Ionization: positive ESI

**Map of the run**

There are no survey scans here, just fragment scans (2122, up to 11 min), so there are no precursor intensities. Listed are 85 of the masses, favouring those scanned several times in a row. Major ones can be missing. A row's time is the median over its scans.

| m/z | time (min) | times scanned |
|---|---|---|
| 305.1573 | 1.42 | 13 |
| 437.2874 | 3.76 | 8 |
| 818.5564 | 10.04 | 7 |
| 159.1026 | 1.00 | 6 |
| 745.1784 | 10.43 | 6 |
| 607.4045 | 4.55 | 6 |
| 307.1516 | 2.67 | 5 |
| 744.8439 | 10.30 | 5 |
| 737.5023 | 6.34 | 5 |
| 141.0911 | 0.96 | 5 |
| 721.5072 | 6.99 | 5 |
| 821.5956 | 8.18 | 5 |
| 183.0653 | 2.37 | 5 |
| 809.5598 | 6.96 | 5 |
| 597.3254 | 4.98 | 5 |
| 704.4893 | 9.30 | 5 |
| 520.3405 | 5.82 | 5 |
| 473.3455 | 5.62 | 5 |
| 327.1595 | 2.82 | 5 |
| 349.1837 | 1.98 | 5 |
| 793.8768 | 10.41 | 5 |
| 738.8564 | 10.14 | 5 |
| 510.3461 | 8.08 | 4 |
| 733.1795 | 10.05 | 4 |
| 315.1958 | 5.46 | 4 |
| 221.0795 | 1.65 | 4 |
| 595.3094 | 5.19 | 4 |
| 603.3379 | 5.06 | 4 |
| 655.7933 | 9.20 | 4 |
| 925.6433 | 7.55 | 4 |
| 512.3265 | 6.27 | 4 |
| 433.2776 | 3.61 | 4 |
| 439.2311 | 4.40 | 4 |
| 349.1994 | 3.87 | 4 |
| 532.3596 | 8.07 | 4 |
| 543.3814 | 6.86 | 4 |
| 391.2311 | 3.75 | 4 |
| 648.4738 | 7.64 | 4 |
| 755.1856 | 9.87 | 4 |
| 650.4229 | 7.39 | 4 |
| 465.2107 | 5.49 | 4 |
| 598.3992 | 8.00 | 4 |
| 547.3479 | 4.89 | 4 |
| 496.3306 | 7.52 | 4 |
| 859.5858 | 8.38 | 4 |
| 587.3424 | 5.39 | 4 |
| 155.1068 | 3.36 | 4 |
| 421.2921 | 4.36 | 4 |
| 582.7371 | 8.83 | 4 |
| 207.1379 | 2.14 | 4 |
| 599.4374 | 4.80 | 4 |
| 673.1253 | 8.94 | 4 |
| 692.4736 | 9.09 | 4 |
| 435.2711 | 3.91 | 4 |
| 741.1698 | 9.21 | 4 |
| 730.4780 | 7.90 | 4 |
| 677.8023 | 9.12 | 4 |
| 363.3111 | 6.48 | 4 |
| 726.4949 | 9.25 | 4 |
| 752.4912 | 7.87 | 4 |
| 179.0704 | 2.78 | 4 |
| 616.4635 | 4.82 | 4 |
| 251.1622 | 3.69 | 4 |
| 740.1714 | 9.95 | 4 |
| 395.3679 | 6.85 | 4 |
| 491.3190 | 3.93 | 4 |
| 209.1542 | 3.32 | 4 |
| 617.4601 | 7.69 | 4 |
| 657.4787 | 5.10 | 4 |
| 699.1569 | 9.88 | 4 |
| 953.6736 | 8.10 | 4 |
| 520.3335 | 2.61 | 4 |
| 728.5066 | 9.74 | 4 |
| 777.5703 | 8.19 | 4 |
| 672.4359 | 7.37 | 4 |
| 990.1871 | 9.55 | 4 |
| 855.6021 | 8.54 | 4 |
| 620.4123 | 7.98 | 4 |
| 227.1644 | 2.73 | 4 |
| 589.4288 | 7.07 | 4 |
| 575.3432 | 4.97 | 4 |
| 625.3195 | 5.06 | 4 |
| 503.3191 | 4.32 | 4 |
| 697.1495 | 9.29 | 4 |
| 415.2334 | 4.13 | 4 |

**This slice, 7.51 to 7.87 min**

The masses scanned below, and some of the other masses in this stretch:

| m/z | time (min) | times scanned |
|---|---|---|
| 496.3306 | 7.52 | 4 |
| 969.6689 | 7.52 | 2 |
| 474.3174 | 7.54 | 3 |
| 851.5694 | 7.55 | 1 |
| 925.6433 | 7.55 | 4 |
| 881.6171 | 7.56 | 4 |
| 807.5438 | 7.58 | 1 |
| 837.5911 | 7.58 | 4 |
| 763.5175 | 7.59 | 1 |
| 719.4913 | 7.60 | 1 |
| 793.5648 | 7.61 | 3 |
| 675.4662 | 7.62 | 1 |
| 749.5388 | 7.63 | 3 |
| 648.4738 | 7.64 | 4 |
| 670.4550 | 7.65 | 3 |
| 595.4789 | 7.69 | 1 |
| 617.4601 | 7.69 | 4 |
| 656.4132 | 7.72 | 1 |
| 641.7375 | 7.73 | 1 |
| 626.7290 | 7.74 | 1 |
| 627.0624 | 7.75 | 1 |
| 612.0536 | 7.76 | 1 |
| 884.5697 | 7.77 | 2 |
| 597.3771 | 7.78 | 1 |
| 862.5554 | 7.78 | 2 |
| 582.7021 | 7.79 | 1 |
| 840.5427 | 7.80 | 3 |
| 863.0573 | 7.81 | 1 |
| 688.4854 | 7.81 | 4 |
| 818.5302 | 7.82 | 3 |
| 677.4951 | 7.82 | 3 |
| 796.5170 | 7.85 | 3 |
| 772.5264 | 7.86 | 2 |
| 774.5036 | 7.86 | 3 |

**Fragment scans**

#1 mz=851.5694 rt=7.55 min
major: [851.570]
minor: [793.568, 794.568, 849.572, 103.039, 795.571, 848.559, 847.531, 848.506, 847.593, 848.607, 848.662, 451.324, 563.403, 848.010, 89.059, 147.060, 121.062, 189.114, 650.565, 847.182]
Fragments with one fitting formula: 103.039 C4H7O3+, 89.059 C4H9O2+. No confident formula. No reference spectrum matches.

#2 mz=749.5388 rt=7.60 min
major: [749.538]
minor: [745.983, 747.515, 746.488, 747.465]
Best ion formula, uncertain: C38H78NaO12+. This ion alone may not settle the call.

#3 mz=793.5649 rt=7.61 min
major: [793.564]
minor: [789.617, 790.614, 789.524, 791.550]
Best ion formula, uncertain: C40H82NaO13+. This ion alone may not settle the call.

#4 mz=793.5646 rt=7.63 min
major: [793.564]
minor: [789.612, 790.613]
Best ion formula, uncertain: C40H82NaO13+. This ion alone may not settle the call.

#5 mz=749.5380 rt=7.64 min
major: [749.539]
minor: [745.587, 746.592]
Best ion formula, uncertain: C38H78NaO12+. This ion alone may not settle the call.

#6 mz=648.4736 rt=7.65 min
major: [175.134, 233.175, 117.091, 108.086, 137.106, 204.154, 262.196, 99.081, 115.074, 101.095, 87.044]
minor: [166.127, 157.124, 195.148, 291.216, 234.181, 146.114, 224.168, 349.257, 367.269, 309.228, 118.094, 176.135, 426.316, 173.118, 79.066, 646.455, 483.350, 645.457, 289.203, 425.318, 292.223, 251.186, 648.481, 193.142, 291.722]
Fragments with one fitting formula: 117.091 C6H13O2+, 99.081 C6H11O+, 87.044 C4H7O2+. No confident formula. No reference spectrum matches.

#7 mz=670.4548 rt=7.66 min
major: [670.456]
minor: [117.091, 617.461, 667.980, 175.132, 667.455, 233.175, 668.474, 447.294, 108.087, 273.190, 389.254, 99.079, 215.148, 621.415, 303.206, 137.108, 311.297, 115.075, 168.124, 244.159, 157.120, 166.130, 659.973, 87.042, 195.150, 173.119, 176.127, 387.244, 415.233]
Fragments with one fitting formula: 168.124 C7H14N5+, 117.091 C6H13O2+. No confident formula. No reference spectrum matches.

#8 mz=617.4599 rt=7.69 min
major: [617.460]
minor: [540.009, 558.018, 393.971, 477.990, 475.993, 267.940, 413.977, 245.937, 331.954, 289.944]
Ion formula C32H66NaO9+; adduct and structure open. This ion alone may not settle the call.

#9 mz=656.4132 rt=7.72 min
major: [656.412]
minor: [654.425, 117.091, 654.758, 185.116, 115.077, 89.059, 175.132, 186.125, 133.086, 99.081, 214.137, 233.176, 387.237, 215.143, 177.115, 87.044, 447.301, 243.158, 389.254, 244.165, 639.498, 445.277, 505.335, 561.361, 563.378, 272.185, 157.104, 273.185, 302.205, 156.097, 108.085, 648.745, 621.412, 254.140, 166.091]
Fragments with one fitting formula: 133.086 C6H13O3+, 117.091 C6H13O2+, 99.081 C6H11O+, 89.059 C4H9O2+, 87.044 C4H7O2+. Often a marker: 133.086 (polyethylene glycol unit), 89.059 (polyethylene glycol unit); isomers are possible. No confident formula. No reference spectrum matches.

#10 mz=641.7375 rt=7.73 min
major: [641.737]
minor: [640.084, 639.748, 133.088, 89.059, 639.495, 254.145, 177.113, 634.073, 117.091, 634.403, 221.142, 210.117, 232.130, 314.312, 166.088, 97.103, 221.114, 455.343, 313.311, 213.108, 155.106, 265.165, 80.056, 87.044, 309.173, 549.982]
Fragments with one fitting formula: 117.091 C6H13O2+, 89.059 C4H9O2+, 87.044 C4H7O2+. Often a marker: 89.059 (polyethylene glycol unit); isomers are possible. No confident formula. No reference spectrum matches.

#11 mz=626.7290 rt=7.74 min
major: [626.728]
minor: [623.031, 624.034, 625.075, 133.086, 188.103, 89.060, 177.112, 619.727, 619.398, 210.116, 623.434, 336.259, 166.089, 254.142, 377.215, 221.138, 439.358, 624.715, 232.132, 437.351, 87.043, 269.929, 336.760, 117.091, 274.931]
Fragments with one fitting formula: 133.086 C6H13O3+, 117.091 C6H13O2+, 89.060 C4H9O2+, 87.043 C4H7O2+. Often a marker: 133.086 (polyethylene glycol unit), 89.060 (polyethylene glycol unit); isomers are possible. No confident formula. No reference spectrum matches.

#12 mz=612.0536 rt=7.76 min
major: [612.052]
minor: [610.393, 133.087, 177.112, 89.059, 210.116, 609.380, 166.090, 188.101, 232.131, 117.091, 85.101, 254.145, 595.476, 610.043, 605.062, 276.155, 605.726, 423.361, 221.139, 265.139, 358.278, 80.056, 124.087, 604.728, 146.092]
Fragments with one fitting formula: 124.087 C6H10N3+, 85.101 C6H13+. No confident formula. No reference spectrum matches.

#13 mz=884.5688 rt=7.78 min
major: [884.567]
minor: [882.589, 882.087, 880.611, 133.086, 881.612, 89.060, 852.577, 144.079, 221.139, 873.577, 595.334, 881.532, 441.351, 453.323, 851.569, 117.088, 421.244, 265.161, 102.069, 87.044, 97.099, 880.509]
Fragments with one fitting formula: 133.086 C6H13O3+, 89.060 C4H9O2+. No confident formula. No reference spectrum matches.

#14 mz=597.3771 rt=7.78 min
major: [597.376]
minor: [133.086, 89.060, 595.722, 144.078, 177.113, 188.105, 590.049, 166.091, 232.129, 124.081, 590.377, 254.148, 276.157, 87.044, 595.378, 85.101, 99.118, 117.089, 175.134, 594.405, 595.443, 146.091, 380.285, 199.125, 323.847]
Fragments with one fitting formula: 133.086 C6H13O3+, 87.044 C4H7O2+, 85.101 C6H13+. Often a marker: 133.086 (polyethylene glycol unit); isomers are possible. No confident formula. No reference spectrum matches.

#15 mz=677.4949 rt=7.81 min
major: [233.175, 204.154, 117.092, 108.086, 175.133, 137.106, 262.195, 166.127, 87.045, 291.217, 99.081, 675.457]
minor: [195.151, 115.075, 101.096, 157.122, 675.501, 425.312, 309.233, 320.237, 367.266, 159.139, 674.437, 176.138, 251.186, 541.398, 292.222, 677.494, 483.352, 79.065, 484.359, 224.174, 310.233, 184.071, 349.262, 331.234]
Fragments with one fitting formula: 157.122 C9H17O2+, 137.106 C8H13N2+, 117.092 C6H13O2+, 115.075 C6H11O2+, 101.096 C6H13O+, 87.045 C4H7O2+. No confident formula. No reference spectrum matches.

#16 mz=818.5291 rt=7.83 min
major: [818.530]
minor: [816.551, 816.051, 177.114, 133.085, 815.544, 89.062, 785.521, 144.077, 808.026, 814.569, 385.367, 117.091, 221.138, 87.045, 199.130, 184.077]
Best ion formula, uncertain: C46H77NO9P+. This scan alone may not settle the call.

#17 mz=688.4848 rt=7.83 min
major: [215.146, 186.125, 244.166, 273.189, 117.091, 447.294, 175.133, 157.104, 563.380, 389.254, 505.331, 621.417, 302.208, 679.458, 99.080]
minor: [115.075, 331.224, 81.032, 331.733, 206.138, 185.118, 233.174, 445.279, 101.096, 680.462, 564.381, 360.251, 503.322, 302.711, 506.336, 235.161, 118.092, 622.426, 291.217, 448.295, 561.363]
Fragments with one fitting formula: 117.091 C6H13O2+, 115.075 C6H11O2+, 101.096 C6H13O+, 99.080 C6H11O+. No confident formula. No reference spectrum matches.

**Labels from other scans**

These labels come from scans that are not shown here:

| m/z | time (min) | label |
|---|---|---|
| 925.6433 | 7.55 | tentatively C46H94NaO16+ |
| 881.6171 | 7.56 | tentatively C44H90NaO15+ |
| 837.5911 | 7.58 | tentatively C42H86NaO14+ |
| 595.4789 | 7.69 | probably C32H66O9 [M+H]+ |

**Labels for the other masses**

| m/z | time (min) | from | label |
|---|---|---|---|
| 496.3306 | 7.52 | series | likely an ethoxylated polymer, one of a series with steps of C2H4O |
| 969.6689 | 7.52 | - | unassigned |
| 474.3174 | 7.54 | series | likely an ethoxylated polymer, one of a series with steps of C2H4O |
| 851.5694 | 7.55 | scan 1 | unassigned |
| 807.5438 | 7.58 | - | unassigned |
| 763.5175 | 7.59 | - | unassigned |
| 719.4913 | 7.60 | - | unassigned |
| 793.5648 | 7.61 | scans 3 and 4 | tentatively C40H82NaO13+ |
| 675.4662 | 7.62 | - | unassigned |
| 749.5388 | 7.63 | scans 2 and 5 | tentatively C38H78NaO12+ |
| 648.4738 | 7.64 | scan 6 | unassigned |
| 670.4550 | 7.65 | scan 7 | unassigned |
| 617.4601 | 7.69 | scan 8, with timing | probably [M+Na]+ of the molecule that gives 595.4789 (C32H66O9) |
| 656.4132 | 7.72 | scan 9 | unassigned |
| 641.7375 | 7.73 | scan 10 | unassigned |
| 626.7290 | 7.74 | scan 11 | unassigned |
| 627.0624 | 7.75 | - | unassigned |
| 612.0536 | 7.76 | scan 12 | unassigned |
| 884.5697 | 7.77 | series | likely an ethoxylated polymer, one of a series with steps of C2H4O |
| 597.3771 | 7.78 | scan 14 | unassigned |
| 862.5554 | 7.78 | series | likely an ethoxylated polymer, one of a series with steps of C2H4O |
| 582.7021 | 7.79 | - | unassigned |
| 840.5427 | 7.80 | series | likely an ethoxylated polymer, one of a series with steps of C2H4O |
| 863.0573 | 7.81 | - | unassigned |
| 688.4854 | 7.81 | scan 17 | unassigned |
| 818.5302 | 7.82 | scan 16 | tentatively C46H77NO9P+, in a PEG-type series, so probably a contaminant |
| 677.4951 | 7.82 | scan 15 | unassigned |
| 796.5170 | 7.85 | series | likely an ethoxylated polymer, one of a series with steps of C2H4O |
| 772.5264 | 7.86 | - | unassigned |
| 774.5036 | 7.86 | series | likely an ethoxylated polymer, one of a series with steps of C2H4O |

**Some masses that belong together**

- At 7.69 min, 2 masses probably come from one molecule, C32H66O9: 595.4789 [M+H]+ and 617.4601 [M+Na]+.